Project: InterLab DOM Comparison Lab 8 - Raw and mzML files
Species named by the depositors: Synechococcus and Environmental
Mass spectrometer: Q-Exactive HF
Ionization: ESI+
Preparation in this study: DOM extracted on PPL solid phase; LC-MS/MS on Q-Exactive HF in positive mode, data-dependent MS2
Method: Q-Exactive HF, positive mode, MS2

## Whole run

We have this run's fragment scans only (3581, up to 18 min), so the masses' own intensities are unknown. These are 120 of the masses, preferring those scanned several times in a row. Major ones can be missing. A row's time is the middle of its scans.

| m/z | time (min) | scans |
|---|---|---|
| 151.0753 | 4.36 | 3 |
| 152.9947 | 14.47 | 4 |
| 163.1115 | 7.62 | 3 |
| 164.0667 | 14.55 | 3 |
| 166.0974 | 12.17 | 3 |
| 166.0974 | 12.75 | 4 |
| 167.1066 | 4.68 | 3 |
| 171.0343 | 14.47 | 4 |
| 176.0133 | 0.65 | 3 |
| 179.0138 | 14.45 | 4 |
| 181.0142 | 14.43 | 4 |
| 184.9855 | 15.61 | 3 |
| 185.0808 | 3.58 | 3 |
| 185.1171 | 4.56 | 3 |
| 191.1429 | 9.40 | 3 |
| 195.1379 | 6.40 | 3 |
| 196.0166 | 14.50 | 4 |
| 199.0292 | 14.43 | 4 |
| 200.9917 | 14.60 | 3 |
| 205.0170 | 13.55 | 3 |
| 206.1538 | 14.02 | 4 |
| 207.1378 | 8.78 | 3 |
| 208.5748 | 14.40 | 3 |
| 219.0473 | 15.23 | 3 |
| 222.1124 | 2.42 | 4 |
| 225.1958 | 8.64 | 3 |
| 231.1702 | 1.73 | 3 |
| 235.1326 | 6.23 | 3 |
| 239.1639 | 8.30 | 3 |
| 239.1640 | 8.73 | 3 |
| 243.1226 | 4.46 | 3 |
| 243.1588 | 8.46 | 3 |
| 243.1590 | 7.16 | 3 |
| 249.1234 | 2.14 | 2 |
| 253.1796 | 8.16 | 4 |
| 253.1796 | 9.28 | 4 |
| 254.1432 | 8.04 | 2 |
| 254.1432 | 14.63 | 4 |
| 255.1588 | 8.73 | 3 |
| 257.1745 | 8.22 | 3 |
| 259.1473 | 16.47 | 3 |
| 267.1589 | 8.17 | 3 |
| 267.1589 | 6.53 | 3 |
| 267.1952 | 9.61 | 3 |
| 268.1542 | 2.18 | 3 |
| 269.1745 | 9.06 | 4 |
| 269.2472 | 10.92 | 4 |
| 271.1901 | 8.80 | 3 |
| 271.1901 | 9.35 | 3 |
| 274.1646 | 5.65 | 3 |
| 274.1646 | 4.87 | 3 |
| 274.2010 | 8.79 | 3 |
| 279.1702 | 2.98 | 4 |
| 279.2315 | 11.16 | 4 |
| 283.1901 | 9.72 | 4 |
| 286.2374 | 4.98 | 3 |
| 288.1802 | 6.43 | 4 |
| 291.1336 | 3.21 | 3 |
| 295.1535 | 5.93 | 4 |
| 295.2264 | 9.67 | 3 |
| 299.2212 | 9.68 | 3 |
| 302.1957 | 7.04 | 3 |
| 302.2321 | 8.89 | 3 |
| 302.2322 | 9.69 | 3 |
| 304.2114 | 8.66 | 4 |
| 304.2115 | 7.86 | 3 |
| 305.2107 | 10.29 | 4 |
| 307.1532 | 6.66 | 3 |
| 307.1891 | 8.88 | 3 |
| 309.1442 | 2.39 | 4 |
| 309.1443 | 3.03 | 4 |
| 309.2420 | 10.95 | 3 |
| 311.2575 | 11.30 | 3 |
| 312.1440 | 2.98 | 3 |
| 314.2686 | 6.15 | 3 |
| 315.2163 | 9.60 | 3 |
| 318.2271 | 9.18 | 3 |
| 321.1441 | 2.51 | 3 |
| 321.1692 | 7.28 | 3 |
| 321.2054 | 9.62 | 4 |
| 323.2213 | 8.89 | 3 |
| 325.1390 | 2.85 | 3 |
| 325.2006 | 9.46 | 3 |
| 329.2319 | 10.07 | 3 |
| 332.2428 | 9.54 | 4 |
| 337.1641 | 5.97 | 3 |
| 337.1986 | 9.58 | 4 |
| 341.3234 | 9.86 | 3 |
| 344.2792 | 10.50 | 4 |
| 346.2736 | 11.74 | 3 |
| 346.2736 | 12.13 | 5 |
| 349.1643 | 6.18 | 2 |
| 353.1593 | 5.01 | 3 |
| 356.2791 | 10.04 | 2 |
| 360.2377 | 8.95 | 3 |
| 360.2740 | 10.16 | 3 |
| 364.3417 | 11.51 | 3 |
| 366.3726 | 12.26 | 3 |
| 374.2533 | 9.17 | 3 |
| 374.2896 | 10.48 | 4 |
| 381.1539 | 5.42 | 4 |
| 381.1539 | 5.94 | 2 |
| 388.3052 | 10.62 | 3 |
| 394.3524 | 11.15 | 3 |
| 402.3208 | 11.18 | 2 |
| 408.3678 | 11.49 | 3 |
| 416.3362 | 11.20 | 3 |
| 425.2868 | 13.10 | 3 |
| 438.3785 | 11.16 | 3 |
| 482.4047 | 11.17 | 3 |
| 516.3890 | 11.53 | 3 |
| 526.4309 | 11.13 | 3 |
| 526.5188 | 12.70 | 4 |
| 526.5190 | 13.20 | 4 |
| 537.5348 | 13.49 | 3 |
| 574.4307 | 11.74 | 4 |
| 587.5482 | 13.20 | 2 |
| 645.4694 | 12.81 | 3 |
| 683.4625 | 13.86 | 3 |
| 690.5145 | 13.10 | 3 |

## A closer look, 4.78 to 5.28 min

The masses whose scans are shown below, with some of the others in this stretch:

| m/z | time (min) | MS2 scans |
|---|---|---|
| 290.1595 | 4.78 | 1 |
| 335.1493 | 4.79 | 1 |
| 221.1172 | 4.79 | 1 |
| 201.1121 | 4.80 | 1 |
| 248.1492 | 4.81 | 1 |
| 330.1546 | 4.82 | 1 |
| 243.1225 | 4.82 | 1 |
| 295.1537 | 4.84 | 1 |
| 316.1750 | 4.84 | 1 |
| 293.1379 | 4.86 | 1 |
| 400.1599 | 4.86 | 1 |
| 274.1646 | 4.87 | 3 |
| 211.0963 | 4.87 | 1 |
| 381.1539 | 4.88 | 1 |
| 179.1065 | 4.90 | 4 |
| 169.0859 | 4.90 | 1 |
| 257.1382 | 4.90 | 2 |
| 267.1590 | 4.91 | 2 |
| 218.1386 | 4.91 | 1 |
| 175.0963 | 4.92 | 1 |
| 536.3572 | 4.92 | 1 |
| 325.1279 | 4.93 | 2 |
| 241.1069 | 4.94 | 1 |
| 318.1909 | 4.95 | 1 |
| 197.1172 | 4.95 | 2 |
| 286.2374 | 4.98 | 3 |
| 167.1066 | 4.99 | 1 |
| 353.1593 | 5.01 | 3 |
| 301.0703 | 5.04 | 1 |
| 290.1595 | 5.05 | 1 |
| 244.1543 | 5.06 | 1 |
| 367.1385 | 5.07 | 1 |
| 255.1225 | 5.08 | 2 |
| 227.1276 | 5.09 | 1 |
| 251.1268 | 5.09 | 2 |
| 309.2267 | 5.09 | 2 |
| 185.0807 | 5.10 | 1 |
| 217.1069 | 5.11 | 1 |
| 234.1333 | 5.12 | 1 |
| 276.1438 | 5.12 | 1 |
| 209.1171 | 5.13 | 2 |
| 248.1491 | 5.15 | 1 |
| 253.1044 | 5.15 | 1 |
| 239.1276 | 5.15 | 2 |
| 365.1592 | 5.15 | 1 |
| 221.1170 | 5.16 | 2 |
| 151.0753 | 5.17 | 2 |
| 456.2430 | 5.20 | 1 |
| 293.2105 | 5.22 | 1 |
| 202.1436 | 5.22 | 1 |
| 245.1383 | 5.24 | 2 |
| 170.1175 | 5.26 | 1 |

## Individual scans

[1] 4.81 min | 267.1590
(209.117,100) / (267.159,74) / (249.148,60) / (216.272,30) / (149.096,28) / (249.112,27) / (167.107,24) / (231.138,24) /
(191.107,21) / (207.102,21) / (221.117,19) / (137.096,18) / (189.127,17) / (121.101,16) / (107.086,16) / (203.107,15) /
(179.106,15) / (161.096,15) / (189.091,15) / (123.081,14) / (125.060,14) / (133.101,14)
The ion is C15H23O4+. (p = 1.00).
Peak formulas, by exact mass: m/z 107.086 C8H11+; m/z 121.101 C9H13+; m/z 123.081 C8H11O+; m/z 125.060 C7H9O2+; m/z 133.101 C10H13+; m/z 137.096 C9H13O+; m/z 149.096 C10H13O+; m/z 161.096 C11H13O+; m/z 167.107 C10H15O2+; m/z 179.106 C11H15O2+ (loss of C4H8O2); m/z 189.091 C12H13O2+; m/z 189.127 C13H17O+ (loss of C2H6O3); m/z 191.107 C12H15O2+ (loss of C3H8O2); m/z 203.107 C13H15O2+; m/z 207.102 C12H15O3+ (loss of C3H8O); m/z 209.117 C12H17O3+ (loss of C3H6O); m/z 221.117 C13H17O3+ (loss of C2H6O); m/z 231.138 C15H19O2+ (loss of 2 H2O); m/z 249.148 C15H21O3+ (loss of H2O); m/z 267.159 C15H23O4+ (precursor)
Candidates, with the chance of each: 0.09 CC1=COC2OC3(C)CCC4C(C)CCC1C24OO3 as [M+H]+; 0.04 Dihydroartemisinin, CC1CCC2C(C)C(O)OC3OC4(C)CCC1C32OO4 as [M+H-H2O]+; 0.87 something else

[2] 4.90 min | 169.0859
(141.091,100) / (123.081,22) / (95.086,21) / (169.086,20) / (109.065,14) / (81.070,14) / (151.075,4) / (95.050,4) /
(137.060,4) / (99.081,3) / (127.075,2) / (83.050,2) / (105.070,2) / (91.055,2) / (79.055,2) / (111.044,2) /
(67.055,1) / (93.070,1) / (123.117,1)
The ion is C9H13O3+. (p = 1.00).
Peak formulas, by exact mass: m/z 81.070 C6H9+ (loss of C3H4O3); m/z 95.086 C7H11+ (loss of C2H2O3); m/z 109.065 C7H9O+ (loss of C2H4O2); m/z 123.081 C8H11O+ (loss of CH2O2); m/z 141.091 C8H13O2+ (loss of CO); m/z 151.075 C9H11O2+ (loss of H2O); m/z 169.086 C9H13O3+ (precursor)

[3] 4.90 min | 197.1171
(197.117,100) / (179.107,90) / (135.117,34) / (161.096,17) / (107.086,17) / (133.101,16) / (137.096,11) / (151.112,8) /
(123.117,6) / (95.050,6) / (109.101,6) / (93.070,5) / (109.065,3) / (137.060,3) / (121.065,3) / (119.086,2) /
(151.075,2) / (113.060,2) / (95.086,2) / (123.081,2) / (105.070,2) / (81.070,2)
Loliolide, C11H16O3, [M+H]+, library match (level 2). SMILES CC1(C)CC(O)CC2(C)OC(=O)C=C12.
Peak formulas, by exact mass: m/z 81.070 C6H9+; m/z 93.070 C7H9+; m/z 95.050 C6H7O+; m/z 95.086 C7H11+; m/z 105.070 C8H9+ (loss of C3H8O3); m/z 107.086 C8H11+ (loss of C3H6O3); m/z 109.065 C7H9O+ (loss of C4H8O2); m/z 109.101 C8H13+ (loss of C3H4O3); m/z 113.060 C6H9O2+ (loss of C5H8O); m/z 119.086 C9H11+ (loss of C2H6O3); m/z 121.065 C8H9O+ (loss of C3H8O2); m/z 123.081 C8H11O+ (loss of C3H6O2); m/z 123.117 C9H15+ (loss of C2H2O3); m/z 133.101 C10H13+ (loss of CH2O2 + H2O); m/z 135.117 C10H15+ (loss of CH2O3); m/z 137.060 C8H9O2+ (loss of C3H8O); m/z 137.096 C9H13O+ (loss of C2H4O2); m/z 151.075 C9H11O2+ (loss of C2H6O); m/z 151.112 C10H15O+ (loss of CH2O2); m/z 161.096 C11H13O+ (loss of 2 H2O); m/z 179.107 C11H15O2+ (loss of H2O); m/z 197.117 C11H17O3+ (precursor)

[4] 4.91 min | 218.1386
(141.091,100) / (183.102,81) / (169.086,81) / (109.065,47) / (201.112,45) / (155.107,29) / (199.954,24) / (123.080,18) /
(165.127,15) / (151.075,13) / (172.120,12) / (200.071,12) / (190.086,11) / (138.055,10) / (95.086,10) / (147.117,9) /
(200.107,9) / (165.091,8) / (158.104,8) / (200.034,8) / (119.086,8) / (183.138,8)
The ion is C10H20NO4+. (p = 1.00).
Peak formulas, by exact mass: m/z 95.086 C7H11+; m/z 109.065 C7H9O+; m/z 119.086 C9H11+; m/z 123.080 C8H11O+; m/z 141.091 C8H13O2+ (loss of C2H7NO2); m/z 151.075 C9H11O2+; m/z 155.107 C9H15O2+ (loss of CH5NO2); m/z 165.091 C10H13O2+ (loss of 2 H2O + NH3); m/z 169.086 C9H13O3+; m/z 183.102 C10H15O3+ (loss of H2O + NH3); m/z 201.112 C10H17O4+ (loss of NH3)

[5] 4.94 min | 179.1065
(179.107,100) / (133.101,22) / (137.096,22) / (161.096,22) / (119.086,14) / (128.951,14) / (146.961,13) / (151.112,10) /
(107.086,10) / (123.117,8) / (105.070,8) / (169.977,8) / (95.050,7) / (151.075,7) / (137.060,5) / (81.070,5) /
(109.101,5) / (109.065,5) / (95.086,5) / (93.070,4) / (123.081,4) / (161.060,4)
The ion is C11H15O2+. (p = 1.00).
Peak formulas, by exact mass: m/z 81.070 C6H9+ (loss of C5H6O2); m/z 93.070 C7H9+ (loss of C4H6O2); m/z 95.050 C6H7O+ (loss of C5H8O); m/z 95.086 C7H11+ (loss of C4H4O2); m/z 105.070 C8H9+ (loss of C3H6O2); m/z 107.086 C8H11+ (loss of C3H4O2); m/z 109.065 C7H9O+ (loss of C4H6O); m/z 109.101 C8H13+ (loss of C3H2O2); m/z 119.086 C9H11+ (loss of C2H4O2); m/z 123.081 C8H11O+ (loss of C3H4O); m/z 123.117 C9H15+ (loss of C2O2); m/z 133.101 C10H13+ (loss of CH2O2); m/z 137.060 C8H9O2+ (loss of C3H6); m/z 137.096 C9H13O+ (loss of C2H2O); m/z 151.075 C9H11O2+ (loss of C2H4); m/z 151.112 C10H15O+ (loss of CO); m/z 161.096 C11H13O+ (loss of H2O); m/z 179.107 C11H15O2+ (precursor)

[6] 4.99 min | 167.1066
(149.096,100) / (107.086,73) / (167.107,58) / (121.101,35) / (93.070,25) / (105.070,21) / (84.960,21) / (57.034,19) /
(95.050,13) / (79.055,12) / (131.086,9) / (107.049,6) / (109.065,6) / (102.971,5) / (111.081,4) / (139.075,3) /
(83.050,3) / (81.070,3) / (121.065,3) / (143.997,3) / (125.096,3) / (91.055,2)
The ion is C10H15O2+. (p = 1.00).
Peak formulas, by exact mass: m/z 57.034 C3H5O+; m/z 79.055 C6H7+ (loss of C4H8O2); m/z 93.070 C7H9+ (loss of C3H6O2); m/z 95.050 C6H7O+ (loss of C4H8O); m/z 105.070 C8H9+ (loss of C2H6O2); m/z 107.049 C7H7O+ (loss of C3H8O); m/z 107.086 C8H11+ (loss of C2H4O2); m/z 109.065 C7H9O+ (loss of C3H6O); m/z 111.081 C7H11O+ (loss of C3H4O); m/z 121.101 C9H13+ (loss of CH2O2); m/z 131.086 C10H11+ (loss of 2 H2O); m/z 149.096 C10H13O+ (loss of H2O); m/z 167.107 C10H15O2+ (precursor)

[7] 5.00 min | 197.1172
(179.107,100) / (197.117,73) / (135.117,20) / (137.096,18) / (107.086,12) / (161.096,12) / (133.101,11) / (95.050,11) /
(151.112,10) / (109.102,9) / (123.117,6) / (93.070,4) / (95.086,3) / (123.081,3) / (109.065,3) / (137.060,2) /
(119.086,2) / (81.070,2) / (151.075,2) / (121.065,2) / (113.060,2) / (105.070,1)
Loliolide, C11H16O3, [M+H]+, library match (level 2). SMILES CC1(C)CC(O)CC2(C)OC(=O)C=C12.
Peak formulas, by exact mass: m/z 81.070 C6H9+; m/z 93.070 C7H9+; m/z 95.050 C6H7O+; m/z 95.086 C7H11+; m/z 105.070 C8H9+ (loss of C3H8O3); m/z 107.086 C8H11+ (loss of C3H6O3); m/z 109.065 C7H9O+ (loss of C4H8O2); m/z 109.102 C8H13+ (loss of C3H4O3); m/z 113.060 C6H9O2+ (loss of C5H8O); m/z 119.086 C9H11+ (loss of C2H6O3); m/z 121.065 C8H9O+ (loss of C3H8O2); m/z 123.081 C8H11O+ (loss of C3H6O2); m/z 123.117 C9H15+ (loss of C2H2O3); m/z 133.101 C10H13+ (loss of CH2O2 + H2O); m/z 135.117 C10H15+ (loss of CH2O3); m/z 137.060 C8H9O2+ (loss of C3H8O); m/z 137.096 C9H13O+ (loss of C2H4O2); m/z 151.075 C9H11O2+ (loss of C2H6O); m/z 151.112 C10H15O+ (loss of CH2O2); m/z 161.096 C11H13O+ (loss of 2 H2O); m/z 179.107 C11H15O2+ (loss of H2O); m/z 197.117 C11H17O3+ (precursor)

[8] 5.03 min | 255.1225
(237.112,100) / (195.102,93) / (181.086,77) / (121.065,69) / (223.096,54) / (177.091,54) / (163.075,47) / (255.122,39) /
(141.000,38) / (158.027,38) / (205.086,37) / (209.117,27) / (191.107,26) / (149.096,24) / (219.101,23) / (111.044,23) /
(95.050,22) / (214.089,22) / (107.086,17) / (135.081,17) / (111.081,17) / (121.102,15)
C13H19O5+; most likely C13H18O5 as [M+H]+. No structure assigned. (p = 0.84).
Peak formulas, by exact mass: m/z 95.050 C6H7O+; m/z 107.086 C8H11+; m/z 111.044 C6H7O2+; m/z 111.081 C7H11O+; m/z 121.065 C8H9O+; m/z 121.102 C9H13+; m/z 135.081 C9H11O+; m/z 149.096 C10H13O+; m/z 163.075 C10H11O2+ (loss of C3H8O3); m/z 177.091 C11H13O2+ (loss of C2H6O3); m/z 181.086 C10H13O3+ (loss of C3H6O2); m/z 191.107 C12H15O2+ (loss of CH2O2 + H2O); m/z 195.102 C11H15O3+ (loss of C2H4O2); m/z 205.086 C12H13O3+; m/z 209.117 C12H17O3+ (loss of CH2O2); m/z 219.101 C13H15O3+ (loss of 2 H2O); m/z 223.096 C12H15O4+ (loss of CH4O); m/z 237.112 C13H17O4+ (loss of H2O); m/z 255.122 C13H19O5+ (precursor)

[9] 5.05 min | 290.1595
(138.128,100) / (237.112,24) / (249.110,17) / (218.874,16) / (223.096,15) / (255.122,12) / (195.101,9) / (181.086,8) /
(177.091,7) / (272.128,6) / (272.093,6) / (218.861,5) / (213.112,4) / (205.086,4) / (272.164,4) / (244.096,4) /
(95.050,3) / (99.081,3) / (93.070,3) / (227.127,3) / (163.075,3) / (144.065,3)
The ion is C13H24NO6+. (p = 0.99).
Peak formulas, by exact mass: m/z 177.091 C11H13O2+; m/z 181.086 C10H13O3+; m/z 195.101 C11H15O3+; m/z 205.086 C12H13O3+; m/z 213.112 C11H17O4+ (loss of C2H7NO2); m/z 223.096 C12H15O4+; m/z 237.112 C13H17O4+ (loss of 2 H2O + NH3); m/z 255.122 C13H19O5+ (loss of H2O + NH3)

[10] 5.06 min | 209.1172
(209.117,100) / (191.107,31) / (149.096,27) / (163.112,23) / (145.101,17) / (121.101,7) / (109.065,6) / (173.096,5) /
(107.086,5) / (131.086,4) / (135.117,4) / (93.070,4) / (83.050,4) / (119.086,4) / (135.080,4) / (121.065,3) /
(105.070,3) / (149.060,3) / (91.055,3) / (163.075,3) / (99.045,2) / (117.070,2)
The ion is C12H17O3+. (p = 1.00).
Peak formulas, by exact mass: m/z 83.050 C5H7O+; m/z 91.055 C7H7+; m/z 93.070 C7H9+; m/z 99.045 C5H7O2+; m/z 105.070 C8H9+; m/z 107.086 C8H11+; m/z 109.065 C7H9O+; m/z 117.070 C9H9+ (loss of C3H8O3); m/z 119.086 C9H11+ (loss of C3H6O3); m/z 121.065 C8H9O+ (loss of C4H8O2); m/z 121.101 C9H13+ (loss of C3H4O3); m/z 131.086 C10H11+ (loss of C2H6O3); m/z 135.080 C9H11O+ (loss of C3H6O2); m/z 135.117 C10H15+ (loss of C2H2O3); m/z 145.101 C11H13+ (loss of CH2O2 + H2O); m/z 149.060 C9H9O2+ (loss of C3H8O); m/z 149.096 C10H13O+ (loss of C2H4O2); m/z 163.075 C10H11O2+ (loss of C2H6O); m/z 163.112 C11H15O+ (loss of CH2O2); m/z 173.096 C12H13O+ (loss of 2 H2O); m/z 191.107 C12H15O2+ (loss of H2O); m/z 209.117 C12H17O3+ (precursor)

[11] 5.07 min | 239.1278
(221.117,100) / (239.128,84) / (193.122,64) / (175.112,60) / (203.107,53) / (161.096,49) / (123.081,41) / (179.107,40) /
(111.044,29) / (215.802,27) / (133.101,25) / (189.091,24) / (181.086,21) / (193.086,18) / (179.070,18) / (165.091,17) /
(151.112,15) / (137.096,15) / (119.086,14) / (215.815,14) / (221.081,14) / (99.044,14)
The ion is C13H19O4+. (p = 1.00).
Peak formulas, by exact mass: m/z 99.044 C5H7O2+; m/z 111.044 C6H7O2+; m/z 119.086 C9H11+; m/z 123.081 C8H11O+; m/z 133.101 C10H13+; m/z 137.096 C9H13O+; m/z 151.112 C10H15O+ (loss of C3H4O3); m/z 161.096 C11H13O+ (loss of C2H6O3); m/z 165.091 C10H13O2+ (loss of C3H6O2); m/z 175.112 C12H15O+ (loss of CH2O2 + H2O); m/z 179.070 C10H11O3+ (loss of C3H8O); m/z 179.107 C11H15O2+ (loss of C2H4O2); m/z 181.086 C10H13O3+ (loss of C3H6O); m/z 189.091 C12H13O2+; m/z 193.086 C11H13O3+ (loss of C2H6O); m/z 193.122 C12H17O2+ (loss of CH2O2); m/z 203.107 C13H15O2+ (loss of 2 H2O); m/z 221.117 C13H17O3+ (loss of H2O); m/z 239.128 C13H19O4+ (precursor)

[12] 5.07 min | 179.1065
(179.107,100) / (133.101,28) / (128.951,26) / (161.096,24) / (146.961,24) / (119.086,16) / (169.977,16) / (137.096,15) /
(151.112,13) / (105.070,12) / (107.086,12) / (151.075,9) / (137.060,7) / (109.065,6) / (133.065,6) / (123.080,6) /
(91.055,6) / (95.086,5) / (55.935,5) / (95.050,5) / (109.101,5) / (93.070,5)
The ion is C11H15O2+. (p = 1.00).
Peak formulas, by exact mass: m/z 91.055 C7H7+ (loss of C4H8O2); m/z 93.070 C7H9+ (loss of C4H6O2); m/z 95.050 C6H7O+ (loss of C5H8O); m/z 95.086 C7H11+ (loss of C4H4O2); m/z 105.070 C8H9+ (loss of C3H6O2); m/z 107.086 C8H11+ (loss of C3H4O2); m/z 109.065 C7H9O+ (loss of C4H6O); m/z 109.101 C8H13+ (loss of C3H2O2); m/z 119.086 C9H11+ (loss of C2H4O2); m/z 123.080 C8H11O+ (loss of C3H4O); m/z 133.065 C9H9O+ (loss of C2H6O); m/z 133.101 C10H13+ (loss of CH2O2); m/z 137.060 C8H9O2+ (loss of C3H6); m/z 137.096 C9H13O+ (loss of C2H2O); m/z 151.075 C9H11O2+ (loss of C2H4); m/z 151.112 C10H15O+ (loss of CO); m/z 161.096 C11H13O+ (loss of H2O); m/z 179.107 C11H15O2+ (precursor)

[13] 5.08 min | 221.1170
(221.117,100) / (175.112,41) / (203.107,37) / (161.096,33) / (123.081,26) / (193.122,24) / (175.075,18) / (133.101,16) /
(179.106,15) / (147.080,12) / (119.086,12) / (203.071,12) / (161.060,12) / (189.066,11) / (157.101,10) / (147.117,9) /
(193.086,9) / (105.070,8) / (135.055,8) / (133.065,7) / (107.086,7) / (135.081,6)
The ion is C13H17O3+. (p = 1.00).
Peak formulas, by exact mass: m/z 105.070 C8H9+; m/z 107.086 C8H11+; m/z 119.086 C9H11+; m/z 123.081 C8H11O+ (loss of C5H6O2); m/z 133.065 C9H9O+ (loss of C4H8O2); m/z 133.101 C10H13+ (loss of C3H4O3); m/z 135.081 C9H11O+ (loss of C4H6O2); m/z 147.080 C10H11O+ (loss of C3H6O2); m/z 147.117 C11H15+ (loss of C2H2O3); m/z 157.101 C12H13+ (loss of CH2O2 + H2O); m/z 161.060 C10H9O2+ (loss of C3H8O); m/z 161.096 C11H13O+ (loss of C2H4O2); m/z 175.075 C11H11O2+ (loss of C2H6O); m/z 175.112 C12H15O+ (loss of CH2O2); m/z 179.106 C11H15O2+ (loss of C2H2O); m/z 193.086 C11H13O3+ (loss of C2H4); m/z 193.122 C12H17O2+ (loss of CO); m/z 203.107 C13H15O2+ (loss of H2O); m/z 221.117 C13H17O3+ (precursor)

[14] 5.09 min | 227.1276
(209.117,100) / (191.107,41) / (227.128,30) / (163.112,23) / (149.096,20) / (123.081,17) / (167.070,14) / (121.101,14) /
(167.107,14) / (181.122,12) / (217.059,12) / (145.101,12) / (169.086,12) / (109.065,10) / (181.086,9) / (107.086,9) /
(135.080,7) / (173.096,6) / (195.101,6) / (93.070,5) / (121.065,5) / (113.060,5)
The ion is C12H19O4+. (p = 1.00).
Peak formulas, by exact mass: m/z 93.070 C7H9+; m/z 107.086 C8H11+; m/z 109.065 C7H9O+; m/z 113.060 C6H9O2+; m/z 121.065 C8H9O+; m/z 121.101 C9H13+; m/z 123.081 C8H11O+; m/z 135.080 C9H11O+ (loss of C3H8O3); m/z 145.101 C11H13+; m/z 149.096 C10H13O+ (loss of C2H6O3); m/z 163.112 C11H15O+ (loss of CH2O2 + H2O); m/z 167.070 C9H11O3+ (loss of C3H8O); m/z 167.107 C10H15O2+ (loss of C2H4O2); m/z 169.086 C9H13O3+ (loss of C3H6O); m/z 173.096 C12H13O+ (loss of 3 H2O); m/z 181.086 C10H13O3+ (loss of C2H6O); m/z 181.122 C11H17O2+ (loss of CH2O2); m/z 191.107 C12H15O2+ (loss of 2 H2O); m/z 195.101 C11H15O3+ (loss of CH4O); m/z 209.117 C12H17O3+ (loss of H2O); m/z 227.128 C12H19O4+ (precursor)

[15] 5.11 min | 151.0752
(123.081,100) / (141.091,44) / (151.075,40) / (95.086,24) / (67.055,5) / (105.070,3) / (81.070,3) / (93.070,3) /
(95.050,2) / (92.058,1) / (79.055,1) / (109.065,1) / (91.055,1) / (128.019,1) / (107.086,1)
The ion is C9H11O2+. (p = 1.00).
Peak formulas, by exact mass: m/z 67.055 C5H7+ (loss of C4H4O2); m/z 95.086 C7H11+ (loss of C2O2); m/z 123.081 C8H11O+ (loss of CO); m/z 151.075 C9H11O2+ (precursor)

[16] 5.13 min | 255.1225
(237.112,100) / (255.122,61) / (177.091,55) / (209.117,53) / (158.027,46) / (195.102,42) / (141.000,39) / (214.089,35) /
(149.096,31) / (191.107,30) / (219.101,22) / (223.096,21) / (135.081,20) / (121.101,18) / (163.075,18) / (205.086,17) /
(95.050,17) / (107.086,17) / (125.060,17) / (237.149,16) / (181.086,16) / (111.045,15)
C13H19O5+; most likely C13H18O5 as [M+H]+. No structure assigned. (p = 0.83).
Peak formulas, by exact mass: m/z 95.050 C6H7O+; m/z 107.086 C8H11+; m/z 111.045 C6H7O2+; m/z 121.101 C9H13+; m/z 125.060 C7H9O2+; m/z 135.081 C9H11O+; m/z 149.096 C10H13O+; m/z 163.075 C10H11O2+ (loss of C3H8O3); m/z 177.091 C11H13O2+ (loss of C2H6O3); m/z 181.086 C10H13O3+ (loss of C3H6O2); m/z 191.107 C12H15O2+ (loss of CH2O2 + H2O); m/z 195.102 C11H15O3+ (loss of C2H4O2); m/z 205.086 C12H13O3+; m/z 209.117 C12H17O3+ (loss of CH2O2); m/z 219.101 C13H15O3+ (loss of 2 H2O); m/z 223.096 C12H15O4+ (loss of CH4O); m/z 237.112 C13H17O4+ (loss of H2O); m/z 255.122 C13H19O5+ (precursor)

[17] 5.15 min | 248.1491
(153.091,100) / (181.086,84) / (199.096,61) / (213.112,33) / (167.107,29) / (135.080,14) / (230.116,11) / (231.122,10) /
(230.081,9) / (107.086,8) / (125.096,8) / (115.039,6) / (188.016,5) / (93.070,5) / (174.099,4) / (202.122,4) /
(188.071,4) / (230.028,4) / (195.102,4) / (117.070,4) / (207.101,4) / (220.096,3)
C11H22NO5+; most likely C11H18O5 as [M+NH4]+. No structure assigned. (p = 0.95).
Peak formulas, by exact mass: m/z 93.070 C7H9+; m/z 107.086 C8H11+; m/z 115.039 C5H7O3+; m/z 125.096 C8H13O+; m/z 135.080 C9H11O+; m/z 153.091 C9H13O2+; m/z 167.107 C10H15O2+; m/z 181.086 C10H13O3+; m/z 199.096 C10H15O4+; m/z 213.112 C11H17O4+ (loss of H2O + NH3)

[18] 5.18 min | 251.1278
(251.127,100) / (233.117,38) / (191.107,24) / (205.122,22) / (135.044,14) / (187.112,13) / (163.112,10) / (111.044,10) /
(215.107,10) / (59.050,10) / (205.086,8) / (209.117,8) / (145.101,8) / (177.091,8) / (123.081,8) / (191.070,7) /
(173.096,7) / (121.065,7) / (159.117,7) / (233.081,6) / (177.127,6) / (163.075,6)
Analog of Terrecyclic Acid (C=C1C(=O)CC2C3CCC(C(=O)O)C12CC3(C)C); mass difference +1.9793, +O -CH2. (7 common, 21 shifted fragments) So [M+H]+ of C14H18O4. Treat the relationship as a lead only.
Peak formulas, by exact mass: m/z 111.044 C6H7O2+; m/z 121.065 C8H9O+; m/z 123.081 C8H11O+; m/z 135.044 C8H7O2+; m/z 145.101 C11H13+; m/z 159.117 C12H15+ (loss of C2H4O4); m/z 163.075 C10H11O2+ (loss of C4H8O2); m/z 163.112 C11H15O+ (loss of C3H4O3); m/z 173.096 C12H13O+ (loss of C2H6O3); m/z 177.091 C11H13O2+ (loss of C3H6O2); m/z 177.127 C12H17O+ (loss of C2H2O3); m/z 187.112 C13H15O+ (loss of CH2O2 + H2O); m/z 191.107 C12H15O2+ (loss of C2H4O2); m/z 205.122 C13H17O2+ (loss of CH2O2); m/z 209.117 C12H17O3+ (loss of C2H2O); m/z 215.107 C14H15O2+ (loss of 2 H2O); m/z 233.117 C14H17O3+ (loss of H2O); m/z 251.127 C14H19O4+ (precursor)

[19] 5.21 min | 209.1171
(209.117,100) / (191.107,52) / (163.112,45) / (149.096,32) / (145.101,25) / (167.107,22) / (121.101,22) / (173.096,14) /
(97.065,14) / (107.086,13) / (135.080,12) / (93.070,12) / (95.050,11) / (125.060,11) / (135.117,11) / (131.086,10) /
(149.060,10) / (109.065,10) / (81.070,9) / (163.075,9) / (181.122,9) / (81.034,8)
The ion is C12H17O3+. (p = 0.99).
Peak formulas, by exact mass: m/z 81.034 C5H5O+; m/z 81.070 C6H9+; m/z 93.070 C7H9+; m/z 95.050 C6H7O+; m/z 97.065 C6H9O+; m/z 107.086 C8H11+; m/z 109.065 C7H9O+; m/z 121.101 C9H13+ (loss of C3H4O3); m/z 125.060 C7H9O2+ (loss of C5H8O); m/z 131.086 C10H11+ (loss of C2H6O3); m/z 135.080 C9H11O+ (loss of C3H6O2); m/z 135.117 C10H15+ (loss of C2H2O3); m/z 145.101 C11H13+ (loss of CH2O2 + H2O); m/z 149.060 C9H9O2+ (loss of C3H8O); m/z 149.096 C10H13O+ (loss of C2H4O2); m/z 163.075 C10H11O2+ (loss of C2H6O); m/z 163.112 C11H15O+ (loss of CH2O2); m/z 167.107 C10H15O2+ (loss of C2H2O); m/z 173.096 C12H13O+ (loss of 2 H2O); m/z 181.122 C11H17O2+ (loss of CO); m/z 191.107 C12H15O2+ (loss of H2O); m/z 209.117 C12H17O3+ (precursor)

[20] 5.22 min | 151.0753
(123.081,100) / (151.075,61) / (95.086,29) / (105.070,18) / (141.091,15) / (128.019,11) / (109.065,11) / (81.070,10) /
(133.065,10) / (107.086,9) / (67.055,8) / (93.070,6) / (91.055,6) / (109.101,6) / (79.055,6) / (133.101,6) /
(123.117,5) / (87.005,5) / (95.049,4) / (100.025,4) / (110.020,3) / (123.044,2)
The ion is C9H11O2+. (p = 1.00).
Peak formulas, by exact mass: m/z 67.055 C5H7+ (loss of C4H4O2); m/z 79.055 C6H7+ (loss of C3H4O2); m/z 81.070 C6H9+ (loss of C3H2O2); m/z 91.055 C7H7+ (loss of C2H4O2); m/z 93.070 C7H9+ (loss of C2H2O2); m/z 95.049 C6H7O+ (loss of C3H4O); m/z 95.086 C7H11+ (loss of C2O2); m/z 105.070 C8H9+ (loss of CH2O2); m/z 107.086 C8H11+ (loss of CO2); m/z 109.065 C7H9O+ (loss of C2H2O); m/z 123.081 C8H11O+ (loss of CO); m/z 133.065 C9H9O+ (loss of H2O); m/z 151.075 C9H11O2+ (precursor)

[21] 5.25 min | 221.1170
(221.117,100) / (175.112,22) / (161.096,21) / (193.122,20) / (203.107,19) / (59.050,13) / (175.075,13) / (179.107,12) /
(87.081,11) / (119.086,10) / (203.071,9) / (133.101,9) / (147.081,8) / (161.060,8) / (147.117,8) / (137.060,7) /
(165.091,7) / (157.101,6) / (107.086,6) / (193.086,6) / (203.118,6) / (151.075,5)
The ion is C13H17O3+. (p = 1.00).
Peak formulas, by exact mass: m/z 59.050 C3H7O+; m/z 87.081 C5H11O+; m/z 107.086 C8H11+; m/z 119.086 C9H11+; m/z 133.101 C10H13+ (loss of C3H4O3); m/z 137.060 C8H9O2+ (loss of C5H8O); m/z 147.081 C10H11O+ (loss of C3H6O2); m/z 147.117 C11H15+ (loss of C2H2O3); m/z 151.075 C9H11O2+ (loss of C4H6O); m/z 157.101 C12H13+ (loss of CH2O2 + H2O); m/z 161.060 C10H9O2+ (loss of C3H8O); m/z 161.096 C11H13O+ (loss of C2H4O2); m/z 165.091 C10H13O2+ (loss of C3H4O); m/z 175.075 C11H11O2+ (loss of C2H6O); m/z 175.112 C12H15O+ (loss of CH2O2); m/z 179.107 C11H15O2+ (loss of C2H2O); m/z 193.086 C11H13O3+ (loss of C2H4); m/z 193.122 C12H17O2+ (loss of CO); m/z 203.107 C13H15O2+ (loss of H2O); m/z 221.117 C13H17O3+ (precursor)

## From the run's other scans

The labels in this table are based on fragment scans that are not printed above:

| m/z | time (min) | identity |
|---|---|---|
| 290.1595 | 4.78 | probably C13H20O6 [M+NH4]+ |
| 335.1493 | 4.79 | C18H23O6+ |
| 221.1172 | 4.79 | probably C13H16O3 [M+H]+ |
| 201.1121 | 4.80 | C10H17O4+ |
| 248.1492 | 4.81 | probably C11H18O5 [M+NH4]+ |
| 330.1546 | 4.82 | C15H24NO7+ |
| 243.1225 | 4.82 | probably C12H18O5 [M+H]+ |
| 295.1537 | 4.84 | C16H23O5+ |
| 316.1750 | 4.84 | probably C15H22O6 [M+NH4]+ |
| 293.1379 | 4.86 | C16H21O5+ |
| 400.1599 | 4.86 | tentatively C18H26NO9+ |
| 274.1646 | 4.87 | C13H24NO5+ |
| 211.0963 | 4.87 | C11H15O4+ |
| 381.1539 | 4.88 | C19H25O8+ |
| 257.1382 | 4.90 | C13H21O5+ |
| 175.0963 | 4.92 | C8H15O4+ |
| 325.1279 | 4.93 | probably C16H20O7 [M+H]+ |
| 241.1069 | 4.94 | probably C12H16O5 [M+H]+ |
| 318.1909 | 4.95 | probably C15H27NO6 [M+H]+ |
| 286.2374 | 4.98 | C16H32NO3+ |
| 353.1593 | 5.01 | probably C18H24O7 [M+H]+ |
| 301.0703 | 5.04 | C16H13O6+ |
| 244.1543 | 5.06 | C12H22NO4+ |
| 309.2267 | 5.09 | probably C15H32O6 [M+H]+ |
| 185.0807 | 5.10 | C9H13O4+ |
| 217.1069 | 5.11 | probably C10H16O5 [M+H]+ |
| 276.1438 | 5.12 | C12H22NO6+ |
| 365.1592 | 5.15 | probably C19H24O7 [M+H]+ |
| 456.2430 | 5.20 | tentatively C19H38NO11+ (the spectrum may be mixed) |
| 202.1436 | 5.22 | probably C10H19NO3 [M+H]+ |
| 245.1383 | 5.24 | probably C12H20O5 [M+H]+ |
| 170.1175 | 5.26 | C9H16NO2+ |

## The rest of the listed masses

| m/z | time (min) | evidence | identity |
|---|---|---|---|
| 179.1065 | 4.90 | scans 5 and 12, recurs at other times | C11H15O2+ (perhaps background, or a peak's tail) |
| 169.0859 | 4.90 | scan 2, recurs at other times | C9H13O3+ (perhaps background, or a peak's tail) |
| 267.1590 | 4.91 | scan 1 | C15H23O4+ |
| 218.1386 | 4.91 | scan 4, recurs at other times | C10H20NO4+ (perhaps background, or a peak's tail) |
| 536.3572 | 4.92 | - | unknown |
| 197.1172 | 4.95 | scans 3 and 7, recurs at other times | putatively Loliolide, C11H16O3 [M+H]+ (perhaps background, or a peak's tail) |
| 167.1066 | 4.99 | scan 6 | C10H15O2+ |
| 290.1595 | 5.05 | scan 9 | C13H24NO6+ |
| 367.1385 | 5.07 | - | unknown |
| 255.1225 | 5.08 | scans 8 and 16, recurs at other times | probably C13H18O5 [M+H]+ (perhaps background, or a peak's tail) |
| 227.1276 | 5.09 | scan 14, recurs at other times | C12H19O4+ (perhaps background, or a peak's tail) |
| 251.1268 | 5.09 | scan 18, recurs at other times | probably C14H18O4 [M+H]+ (perhaps background, or a peak's tail) |
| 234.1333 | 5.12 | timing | probably [M+NH4]+ of the molecule that gives 217.1069 (C10H16O5) |
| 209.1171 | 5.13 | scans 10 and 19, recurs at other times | C12H17O3+ (perhaps background, or a peak's tail) |
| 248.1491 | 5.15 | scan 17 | probably C11H18O5 [M+NH4]+ |
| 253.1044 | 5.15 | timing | probably [M+Na]+ of the molecule that gives 248.1491 (C11H18O5) |
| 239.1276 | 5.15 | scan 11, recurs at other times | C13H19O4+ (perhaps background, or a peak's tail) |
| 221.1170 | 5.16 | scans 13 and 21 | C13H17O3+ |
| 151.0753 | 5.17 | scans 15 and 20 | C9H11O2+ |
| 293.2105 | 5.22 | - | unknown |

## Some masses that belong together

- At 5.11 min, 2 masses probably come from one molecule, C10H16O5: 217.1069 [M+H]+ and 234.1333 [M+NH4]+.
- At 5.15 min, 2 masses probably come from one molecule, C11H18O5: 248.1491 [M+NH4]+ and 253.1044 [M+Na]+.